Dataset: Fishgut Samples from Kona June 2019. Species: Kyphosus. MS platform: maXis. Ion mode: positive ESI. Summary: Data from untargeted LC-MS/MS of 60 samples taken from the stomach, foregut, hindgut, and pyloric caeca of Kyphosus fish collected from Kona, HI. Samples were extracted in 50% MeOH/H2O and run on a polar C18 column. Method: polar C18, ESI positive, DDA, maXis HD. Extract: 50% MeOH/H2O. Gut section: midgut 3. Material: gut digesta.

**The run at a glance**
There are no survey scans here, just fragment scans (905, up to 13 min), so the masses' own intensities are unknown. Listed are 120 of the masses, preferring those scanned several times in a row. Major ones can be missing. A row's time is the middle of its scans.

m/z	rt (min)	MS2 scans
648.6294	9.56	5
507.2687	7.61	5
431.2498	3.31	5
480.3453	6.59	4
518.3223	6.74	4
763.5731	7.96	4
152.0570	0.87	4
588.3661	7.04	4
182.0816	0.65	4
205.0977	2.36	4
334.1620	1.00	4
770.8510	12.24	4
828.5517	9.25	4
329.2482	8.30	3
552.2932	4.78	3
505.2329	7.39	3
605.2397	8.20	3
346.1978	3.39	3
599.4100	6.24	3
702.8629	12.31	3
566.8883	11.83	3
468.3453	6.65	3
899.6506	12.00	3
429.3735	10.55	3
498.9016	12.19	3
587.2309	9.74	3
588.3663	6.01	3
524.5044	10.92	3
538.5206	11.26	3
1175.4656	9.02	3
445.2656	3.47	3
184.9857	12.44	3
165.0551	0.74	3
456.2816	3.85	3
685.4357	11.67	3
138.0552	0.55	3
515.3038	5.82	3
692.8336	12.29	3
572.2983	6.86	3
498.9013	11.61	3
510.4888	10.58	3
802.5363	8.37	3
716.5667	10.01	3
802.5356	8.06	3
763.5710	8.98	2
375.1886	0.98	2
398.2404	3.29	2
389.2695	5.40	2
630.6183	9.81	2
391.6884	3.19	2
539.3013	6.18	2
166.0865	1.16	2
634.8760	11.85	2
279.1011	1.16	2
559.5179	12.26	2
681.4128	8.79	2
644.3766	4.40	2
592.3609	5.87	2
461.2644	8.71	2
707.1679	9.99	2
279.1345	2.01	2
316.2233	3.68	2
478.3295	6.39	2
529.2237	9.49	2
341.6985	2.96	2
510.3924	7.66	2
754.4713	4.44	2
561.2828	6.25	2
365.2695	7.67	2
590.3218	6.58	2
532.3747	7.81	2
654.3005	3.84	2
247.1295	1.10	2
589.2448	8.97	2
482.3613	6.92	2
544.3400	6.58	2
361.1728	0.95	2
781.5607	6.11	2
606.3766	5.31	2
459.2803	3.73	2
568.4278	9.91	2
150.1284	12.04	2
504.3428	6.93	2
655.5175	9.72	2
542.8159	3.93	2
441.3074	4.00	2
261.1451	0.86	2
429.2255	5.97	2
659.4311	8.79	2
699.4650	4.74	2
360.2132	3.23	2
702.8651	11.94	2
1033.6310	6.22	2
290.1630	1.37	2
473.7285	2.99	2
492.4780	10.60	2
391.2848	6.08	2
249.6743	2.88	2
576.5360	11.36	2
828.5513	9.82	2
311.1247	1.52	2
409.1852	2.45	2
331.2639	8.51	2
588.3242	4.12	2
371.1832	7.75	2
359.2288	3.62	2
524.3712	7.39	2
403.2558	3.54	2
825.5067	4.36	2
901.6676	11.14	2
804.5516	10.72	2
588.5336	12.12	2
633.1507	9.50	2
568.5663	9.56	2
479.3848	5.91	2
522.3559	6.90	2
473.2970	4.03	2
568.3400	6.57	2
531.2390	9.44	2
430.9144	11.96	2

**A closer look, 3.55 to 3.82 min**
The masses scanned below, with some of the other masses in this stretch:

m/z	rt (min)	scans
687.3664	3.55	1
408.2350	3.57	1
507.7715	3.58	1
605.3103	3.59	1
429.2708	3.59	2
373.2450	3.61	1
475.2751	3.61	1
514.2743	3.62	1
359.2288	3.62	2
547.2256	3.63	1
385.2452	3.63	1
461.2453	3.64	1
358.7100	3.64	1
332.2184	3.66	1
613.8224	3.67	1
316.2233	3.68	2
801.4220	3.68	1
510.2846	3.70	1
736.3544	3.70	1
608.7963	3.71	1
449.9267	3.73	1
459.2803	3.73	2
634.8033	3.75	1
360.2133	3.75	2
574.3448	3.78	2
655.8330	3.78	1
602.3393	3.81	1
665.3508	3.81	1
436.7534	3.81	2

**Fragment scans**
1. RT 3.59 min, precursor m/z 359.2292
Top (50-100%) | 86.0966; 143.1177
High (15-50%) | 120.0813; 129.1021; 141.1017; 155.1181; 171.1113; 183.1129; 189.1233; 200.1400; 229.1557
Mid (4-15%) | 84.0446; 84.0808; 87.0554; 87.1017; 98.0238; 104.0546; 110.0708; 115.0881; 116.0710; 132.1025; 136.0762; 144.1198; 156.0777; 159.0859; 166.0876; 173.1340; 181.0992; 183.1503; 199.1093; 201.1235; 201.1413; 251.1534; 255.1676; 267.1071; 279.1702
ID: Ion formula probably C16H31N4O5+.
Chance of each structure for C16H30N4O5 [M+H]+: 0.16 CC(C)CC(NC(=O)CNC(=O)C(CC(C)C)NC(=O)CN)C(=O)O | 0.84 other
Peak formulas, by exact mass: m/z 279.1702 C15H23N2O3+ | m/z 255.1676 C8H23N4O5+ | m/z 229.1557 C11H21N2O3+ | m/z 201.1235 C9H17N2O3+ | m/z 200.1400 C9H18N3O2+ | m/z 189.1233 C8H17N2O3+ | m/z 183.1503 C10H19N2O+ | m/z 183.1129 C9H15N2O2+ | m/z 166.0876 C9H12NO2+ | m/z 156.0777 C6H10N3O2+ | m/z 155.1181 C8H15N2O+ | m/z 143.1177 C7H15N2O+ | m/z 141.1017 C7H13N2O+ | m/z 136.0762 C8H10NO+ | m/z 132.1025 C6H14NO2+ | m/z 129.1021 C6H13N2O+ | m/z 120.0813 C8H10N+ | m/z 116.0710 C5H10NO2+ | m/z 110.0708 C5H8N3+ | m/z 98.0238 C4H4NO2+ | m/z 87.0554 C3H7N2O+ | m/z 86.0966 C5H12N+ | m/z 84.0808 C5H10N+ | m/z 84.0446 C4H6NO+

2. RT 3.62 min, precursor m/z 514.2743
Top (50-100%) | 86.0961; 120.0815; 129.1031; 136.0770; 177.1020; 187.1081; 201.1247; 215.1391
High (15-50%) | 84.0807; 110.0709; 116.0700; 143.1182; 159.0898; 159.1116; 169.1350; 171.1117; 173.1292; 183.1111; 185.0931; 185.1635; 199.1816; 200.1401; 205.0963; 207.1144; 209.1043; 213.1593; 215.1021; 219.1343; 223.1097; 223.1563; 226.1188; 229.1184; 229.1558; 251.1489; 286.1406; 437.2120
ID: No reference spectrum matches. Formula: undetermined. Fragments with one fitting formula: 143.1182 C7H15N2O+, 129.1031 C6H13N2O+, 120.0815 C8H10N+, 116.0700 C5H10NO2+, 110.0709 C5H8N3+, 86.0961 C5H12N+, 84.0807 C5H10N+. Commonly read as 120.0815 (phenylalanine immonium), 110.0709 (histidine immonium), 86.0961 (leucine or isoleucine immonium), though other structures fit.

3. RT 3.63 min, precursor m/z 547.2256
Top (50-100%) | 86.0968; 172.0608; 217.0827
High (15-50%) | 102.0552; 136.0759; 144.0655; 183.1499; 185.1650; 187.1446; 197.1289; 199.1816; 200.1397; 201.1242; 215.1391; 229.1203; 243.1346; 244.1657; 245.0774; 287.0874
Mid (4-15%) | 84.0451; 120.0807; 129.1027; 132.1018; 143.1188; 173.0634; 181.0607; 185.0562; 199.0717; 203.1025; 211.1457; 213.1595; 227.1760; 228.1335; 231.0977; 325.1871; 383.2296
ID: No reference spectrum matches. Candidate ion formulas, none certain: C22H35N4O12+, score 0.10. Fragments with one fitting formula: 144.0655 C6H10NO3+, 143.1188 C7H15N2O+, 129.1027 C6H13N2O+, 120.0807 C8H10N+, 102.0552 C4H8NO2+, 86.0968 C5H12N+, 84.0451 C4H6NO+. Commonly read as 86.0968 (leucine or isoleucine immonium), though other structures fit.

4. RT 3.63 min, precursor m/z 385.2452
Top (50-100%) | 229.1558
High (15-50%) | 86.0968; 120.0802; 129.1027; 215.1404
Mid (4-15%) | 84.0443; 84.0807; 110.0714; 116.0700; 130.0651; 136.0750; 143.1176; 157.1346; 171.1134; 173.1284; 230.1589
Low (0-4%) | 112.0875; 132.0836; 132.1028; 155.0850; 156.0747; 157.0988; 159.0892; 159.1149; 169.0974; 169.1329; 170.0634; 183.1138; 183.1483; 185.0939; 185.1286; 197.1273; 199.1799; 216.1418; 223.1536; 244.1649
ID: C18H33N4O5+; most likely C18H32N4O5 as [M+H]+. No structure assigned.
Chance of each structure for C18H32N4O5 [M+H]+: 0.12 CCC(C)C(NC(=O)C1CCCN1C(=O)C(NC(=O)CN)C(C)C)C(=O)O (in silico) | 0.05 CC(C)CC(NC(=O)C1CCCN1C(=O)C(NC(=O)CN)C(C)C)C(=O)O (in silico) | 0.83 other
Peak formulas, by exact mass: m/z 229.1558 C11H21N2O3+ | m/z 215.1404 C10H19N2O3+ | m/z 173.1284 C8H17N2O2+ | m/z 171.1134 C8H15N2O2+ | m/z 157.1346 C8H17N2O+ | m/z 143.1176 C7H15N2O+ | m/z 130.0651 C9H8N+ | m/z 129.1027 C6H13N2O+ | m/z 120.0802 C8H10N+ | m/z 116.0700 C5H10NO2+ | m/z 110.0714 C5H8N3+ | m/z 86.0968 C5H12N+ | m/z 84.0807 C5H10N+ | m/z 84.0443 C4H6NO+

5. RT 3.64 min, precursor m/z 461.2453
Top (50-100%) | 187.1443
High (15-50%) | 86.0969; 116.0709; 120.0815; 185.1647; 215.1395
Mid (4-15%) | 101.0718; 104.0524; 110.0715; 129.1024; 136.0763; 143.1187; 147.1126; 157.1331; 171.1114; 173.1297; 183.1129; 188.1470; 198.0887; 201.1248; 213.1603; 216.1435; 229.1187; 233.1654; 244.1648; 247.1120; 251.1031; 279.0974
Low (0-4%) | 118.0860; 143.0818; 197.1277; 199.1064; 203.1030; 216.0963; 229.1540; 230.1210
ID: C20H37N4O6S+; most likely C20H36N4O6S as [M+H]+. No structure assigned.
Peak formulas, by exact mass: m/z 251.1031 C12H15N2O4+ | m/z 244.1648 C11H22N3O3+ | m/z 233.1654 C14H21N2O+ | m/z 229.1187 C10H17N2O4+ | m/z 215.1395 C10H19N2O3+ | m/z 213.1603 C11H21N2O2+ | m/z 201.1248 C9H17N2O3+ | m/z 198.0887 C8H12N3O3+ | m/z 187.1443 C9H19N2O2+ | m/z 185.1647 C10H21N2O+ | m/z 183.1129 C9H15N2O2+ | m/z 173.1297 C8H17N2O2+ | m/z 157.1331 C8H17N2O+ | m/z 147.1126 C6H15N2O2+ | m/z 143.1187 C7H15N2O+ | m/z 136.0763 C8H10NO+ | m/z 129.1024 C6H13N2O+ | m/z 120.0815 C8H10N+ | m/z 116.0709 C5H10NO2+ | m/z 110.0715 C5H8N3+ | m/z 104.0524 C4H10NS+ | m/z 101.0718 C4H9N2O+ | m/z 86.0969 C5H12N+

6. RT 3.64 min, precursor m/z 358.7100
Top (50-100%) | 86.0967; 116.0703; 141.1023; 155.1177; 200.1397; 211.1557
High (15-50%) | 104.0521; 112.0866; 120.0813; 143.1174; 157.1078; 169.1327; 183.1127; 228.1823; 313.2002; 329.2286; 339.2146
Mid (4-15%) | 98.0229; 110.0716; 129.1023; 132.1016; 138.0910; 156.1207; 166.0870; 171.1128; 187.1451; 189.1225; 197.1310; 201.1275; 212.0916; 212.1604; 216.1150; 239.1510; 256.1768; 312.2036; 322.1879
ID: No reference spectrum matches. Formula: undetermined. Fragments with one fitting formula: 120.0813 C8H10N+, 116.0703 C5H10NO2+, 112.0866 C5H10N3+, 86.0967 C5H12N+. Commonly read as 120.0813 (phenylalanine immonium), 86.0967 (leucine or isoleucine immonium), though other structures fit.

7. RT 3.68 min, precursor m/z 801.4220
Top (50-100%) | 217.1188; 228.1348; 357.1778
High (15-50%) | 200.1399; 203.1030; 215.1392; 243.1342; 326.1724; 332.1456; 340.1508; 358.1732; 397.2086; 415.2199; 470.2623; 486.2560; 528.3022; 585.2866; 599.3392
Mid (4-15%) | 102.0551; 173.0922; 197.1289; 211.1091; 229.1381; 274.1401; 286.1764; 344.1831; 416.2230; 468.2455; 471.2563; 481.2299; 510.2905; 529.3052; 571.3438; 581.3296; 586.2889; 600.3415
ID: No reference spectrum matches. Formula: undetermined. Fragments with one fitting formula: 173.0922 C7H13N2O3+, 102.0551 C4H8NO2+.

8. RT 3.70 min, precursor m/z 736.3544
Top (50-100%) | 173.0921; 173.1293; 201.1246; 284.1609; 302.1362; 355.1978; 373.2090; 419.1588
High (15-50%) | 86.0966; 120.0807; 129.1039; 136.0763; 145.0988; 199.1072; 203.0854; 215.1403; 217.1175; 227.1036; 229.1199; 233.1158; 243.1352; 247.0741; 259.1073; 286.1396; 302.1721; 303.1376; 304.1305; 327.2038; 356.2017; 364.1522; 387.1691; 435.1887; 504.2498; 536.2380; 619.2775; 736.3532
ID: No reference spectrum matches. Formula: undetermined. Fragments with one fitting formula: 173.0921 C7H13N2O3+, 136.0763 C8H10NO+, 120.0807 C8H10N+, 86.0966 C5H12N+. Commonly read as 136.0763 (tyrosine immonium), 120.0807 (phenylalanine immonium), 86.0966 (leucine or isoleucine immonium), though other structures fit.

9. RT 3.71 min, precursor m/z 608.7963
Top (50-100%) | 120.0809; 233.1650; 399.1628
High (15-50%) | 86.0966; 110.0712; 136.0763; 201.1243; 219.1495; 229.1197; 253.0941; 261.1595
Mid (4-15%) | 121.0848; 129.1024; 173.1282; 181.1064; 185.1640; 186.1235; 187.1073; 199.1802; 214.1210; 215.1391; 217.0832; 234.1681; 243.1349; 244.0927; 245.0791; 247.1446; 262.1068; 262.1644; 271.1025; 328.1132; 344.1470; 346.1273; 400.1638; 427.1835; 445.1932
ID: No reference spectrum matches. Formula: undetermined. Fragments with one fitting formula: 136.0763 C8H10NO+, 120.0809 C8H10N+, 110.0712 C5H8N3+, 86.0966 C5H12N+. Commonly read as 136.0763 (tyrosine immonium), 120.0809 (phenylalanine immonium), 110.0712 (histidine immonium), though other structures fit.

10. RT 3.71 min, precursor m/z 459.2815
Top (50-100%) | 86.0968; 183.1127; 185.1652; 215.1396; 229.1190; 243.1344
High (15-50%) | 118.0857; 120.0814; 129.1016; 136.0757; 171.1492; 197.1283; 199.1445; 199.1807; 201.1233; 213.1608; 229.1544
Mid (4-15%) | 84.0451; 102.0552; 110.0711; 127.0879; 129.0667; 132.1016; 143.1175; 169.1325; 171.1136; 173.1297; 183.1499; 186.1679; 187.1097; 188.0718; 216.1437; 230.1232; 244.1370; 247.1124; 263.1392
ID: C21H39N4O7+; most likely C21H38N4O7 as [M+H]+. No structure assigned.
Peak formulas, by exact mass: m/z 247.1124 C18H15O+ | m/z 243.1344 C11H19N2O4+ | m/z 229.1544 C11H21N2O3+ | m/z 229.1190 C10H17N2O4+ | m/z 215.1396 C10H19N2O3+ | m/z 213.1608 C11H21N2O2+ | m/z 201.1233 C9H17N2O3+ | m/z 199.1807 C11H23N2O+ | m/z 199.1445 C10H19N2O2+ | m/z 197.1283 C10H17N2O2+ | m/z 188.0718 C11H10NO2+ | m/z 185.1652 C10H21N2O+ | m/z 183.1499 C10H19N2O+ | m/z 183.1127 C9H15N2O2+ | m/z 173.1297 C8H17N2O2+ | m/z 171.1492 C9H19N2O+ | m/z 171.1136 C8H15N2O2+ | m/z 143.1175 C7H15N2O+ | m/z 136.0757 C8H10NO+ | m/z 132.1016 C6H14NO2+ | m/z 129.1016 C6H13N2O+ | m/z 129.0667 C5H9N2O2+ | m/z 120.0814 C8H10N+ | m/z 118.0857 C5H12NO2+ | m/z 110.0711 C5H8N3+ | m/z 102.0552 C4H8NO2+ | m/z 86.0968 C5H12N+ | m/z 84.0451 C4H6NO+

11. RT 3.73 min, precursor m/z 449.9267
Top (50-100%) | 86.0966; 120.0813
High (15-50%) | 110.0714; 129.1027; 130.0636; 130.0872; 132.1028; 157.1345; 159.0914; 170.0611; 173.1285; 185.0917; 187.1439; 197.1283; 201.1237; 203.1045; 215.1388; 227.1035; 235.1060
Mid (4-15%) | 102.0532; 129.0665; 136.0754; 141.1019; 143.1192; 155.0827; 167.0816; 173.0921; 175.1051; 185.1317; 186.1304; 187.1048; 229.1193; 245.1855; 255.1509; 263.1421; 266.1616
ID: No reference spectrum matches. Formula: undetermined. Fragments with one fitting formula: 173.0921 C7H13N2O3+, 159.0914 C10H11N2+, 157.1345 C8H17N2O+, 132.1028 C6H14NO2+, 130.0872 C6H12NO2+, 129.1027 C6H13N2O+, 120.0813 C8H10N+, 110.0714 C5H8N3+, 86.0966 C5H12N+. Commonly read as 159.0914 (tryptophan immonium), 120.0813 (phenylalanine immonium), 110.0714 (histidine immonium), though other structures fit.

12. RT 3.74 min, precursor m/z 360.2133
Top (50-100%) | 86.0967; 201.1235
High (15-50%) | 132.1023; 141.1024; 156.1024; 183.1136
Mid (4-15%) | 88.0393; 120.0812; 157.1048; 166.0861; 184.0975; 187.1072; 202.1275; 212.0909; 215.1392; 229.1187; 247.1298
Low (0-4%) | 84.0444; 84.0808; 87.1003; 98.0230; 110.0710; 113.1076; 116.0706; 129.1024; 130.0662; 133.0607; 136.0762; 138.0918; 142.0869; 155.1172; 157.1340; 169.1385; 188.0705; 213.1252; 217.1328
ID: C16H30N3O6+; most likely C16H29N3O6 as [M+H]+. No structure assigned.
Chance of each structure for C16H29N3O6 [M+H]+: 0.11 Asp-Ile-Ile, CCC(C)C(NC(=O)C(NC(=O)C(N)CC(=O)O)C(C)CC)C(=O)O | 0.08 Asp-Leu-Ile, CCC(C)C(NC(=O)C(CC(C)C)NC(=O)C(N)CC(=O)O)C(=O)O | 0.07 Asp-Leu-Leu, CC(C)CC(NC(=O)C(CC(C)C)NC(=O)C(N)CC(=O)O)C(=O)O | 0.07 Asp-Ile-Leu, CCC(C)C(NC(=O)C(N)CC(=O)O)C(=O)NC(CC(C)C)C(=O)O | 0.67 other
Peak formulas, by exact mass: m/z 247.1298 C10H19N2O5+ | m/z 229.1187 C10H17N2O4+ | m/z 215.1392 C10H19N2O3+ | m/z 201.1235 C9H17N2O3+ | m/z 187.1072 C8H15N2O3+ | m/z 184.0975 C9H14NO3+ | m/z 183.1136 C9H15N2O2+ | m/z 166.0861 C9H12NO2+ | m/z 156.1024 C8H14NO2+ | m/z 141.1024 C7H13N2O+ | m/z 132.1023 C6H14NO2+ | m/z 120.0812 C8H10N+ | m/z 88.0393 C3H6NO2+ | m/z 86.0967 C5H12N+

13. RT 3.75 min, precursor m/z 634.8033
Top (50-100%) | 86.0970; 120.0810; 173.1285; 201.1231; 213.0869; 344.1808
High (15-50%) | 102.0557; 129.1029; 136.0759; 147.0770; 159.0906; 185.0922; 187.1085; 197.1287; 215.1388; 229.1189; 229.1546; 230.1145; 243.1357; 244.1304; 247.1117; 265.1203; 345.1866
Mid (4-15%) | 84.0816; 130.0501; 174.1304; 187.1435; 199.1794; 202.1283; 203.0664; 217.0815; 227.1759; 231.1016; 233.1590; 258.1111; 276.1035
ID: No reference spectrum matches. Formula: undetermined. Fragments with one fitting formula: 147.0770 C5H11N2O3+, 130.0501 C5H8NO3+, 129.1029 C6H13N2O+, 120.0810 C8H10N+, 102.0557 C4H8NO2+, 86.0970 C5H12N+, 84.0816 C5H10N+. Commonly read as 120.0810 (phenylalanine immonium), 86.0970 (leucine or isoleucine immonium), though other structures fit.

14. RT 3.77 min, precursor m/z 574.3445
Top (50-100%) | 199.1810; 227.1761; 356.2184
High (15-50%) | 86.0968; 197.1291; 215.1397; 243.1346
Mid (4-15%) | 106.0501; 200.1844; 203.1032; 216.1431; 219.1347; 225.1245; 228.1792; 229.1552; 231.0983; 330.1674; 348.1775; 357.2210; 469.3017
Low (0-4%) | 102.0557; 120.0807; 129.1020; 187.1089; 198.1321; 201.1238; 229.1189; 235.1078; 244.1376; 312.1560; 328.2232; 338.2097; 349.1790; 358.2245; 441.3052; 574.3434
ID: C26H48N5O9+; most likely C26H47N5O9 as [M+H]+. No structure assigned.
Peak formulas, by exact mass: m/z 574.3434 C26H48N5O9+ precursor | m/z 469.3017 C23H41N4O6+ | m/z 356.2184 C17H30N3O5+ | m/z 348.1775 C14H26N3O7+ | m/z 330.1674 C14H24N3O6+ | m/z 243.1346 C11H19N2O4+ | m/z 231.0983 C9H15N2O5+ | m/z 229.1552 C11H21N2O3+ | m/z 227.1761 C12H23N2O2+ | m/z 225.1245 C11H17N2O3+ | m/z 219.1347 C9H19N2O4+ | m/z 215.1397 C10H19N2O3+ | m/z 203.1032 C8H15N2O4+ | m/z 199.1810 C11H23N2O+ | m/z 197.1291 C10H17N2O2+ | m/z 106.0501 C3H8NO3+ | m/z 86.0968 C5H12N+

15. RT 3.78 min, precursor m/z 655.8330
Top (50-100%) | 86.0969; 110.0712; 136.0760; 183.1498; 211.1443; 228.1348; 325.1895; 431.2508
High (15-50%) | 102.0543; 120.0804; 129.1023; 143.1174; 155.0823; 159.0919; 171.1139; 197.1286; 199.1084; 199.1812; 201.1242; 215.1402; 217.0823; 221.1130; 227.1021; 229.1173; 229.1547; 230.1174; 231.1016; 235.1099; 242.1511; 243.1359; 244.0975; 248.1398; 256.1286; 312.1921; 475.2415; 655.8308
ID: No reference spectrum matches. Formula: undetermined. Fragments with one fitting formula: 159.0919 C10H11N2+, 136.0760 C8H10NO+, 120.0804 C8H10N+, 110.0712 C5H8N3+, 102.0543 C4H8NO2+, 86.0969 C5H12N+. Commonly read as 159.0919 (tryptophan immonium), 136.0760 (tyrosine immonium), 120.0804 (phenylalanine immonium), though other structures fit.

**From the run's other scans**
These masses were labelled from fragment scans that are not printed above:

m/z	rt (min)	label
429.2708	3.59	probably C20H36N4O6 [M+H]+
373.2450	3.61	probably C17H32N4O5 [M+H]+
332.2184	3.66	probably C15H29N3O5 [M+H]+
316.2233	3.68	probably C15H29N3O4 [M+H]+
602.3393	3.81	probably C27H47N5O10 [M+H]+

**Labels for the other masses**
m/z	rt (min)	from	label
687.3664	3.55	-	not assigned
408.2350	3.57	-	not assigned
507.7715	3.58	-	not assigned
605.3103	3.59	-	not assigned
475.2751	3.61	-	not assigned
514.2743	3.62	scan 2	not assigned
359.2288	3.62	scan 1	tentatively C16H31N4O5+
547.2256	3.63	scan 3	not assigned
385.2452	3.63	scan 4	probably C18H32N4O5 [M+H]+
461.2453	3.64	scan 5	probably C20H36N4O6S [M+H]+
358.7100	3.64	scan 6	not assigned
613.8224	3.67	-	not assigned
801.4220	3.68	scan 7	not assigned
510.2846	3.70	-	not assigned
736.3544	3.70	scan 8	not assigned
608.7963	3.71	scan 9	not assigned
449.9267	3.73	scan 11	not assigned
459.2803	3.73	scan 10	probably C21H38N4O7 [M+H]+
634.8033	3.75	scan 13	not assigned
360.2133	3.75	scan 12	probably C16H29N3O6 [M+H]+
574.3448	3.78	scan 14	probably C26H47N5O9 [M+H]+
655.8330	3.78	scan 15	not assigned
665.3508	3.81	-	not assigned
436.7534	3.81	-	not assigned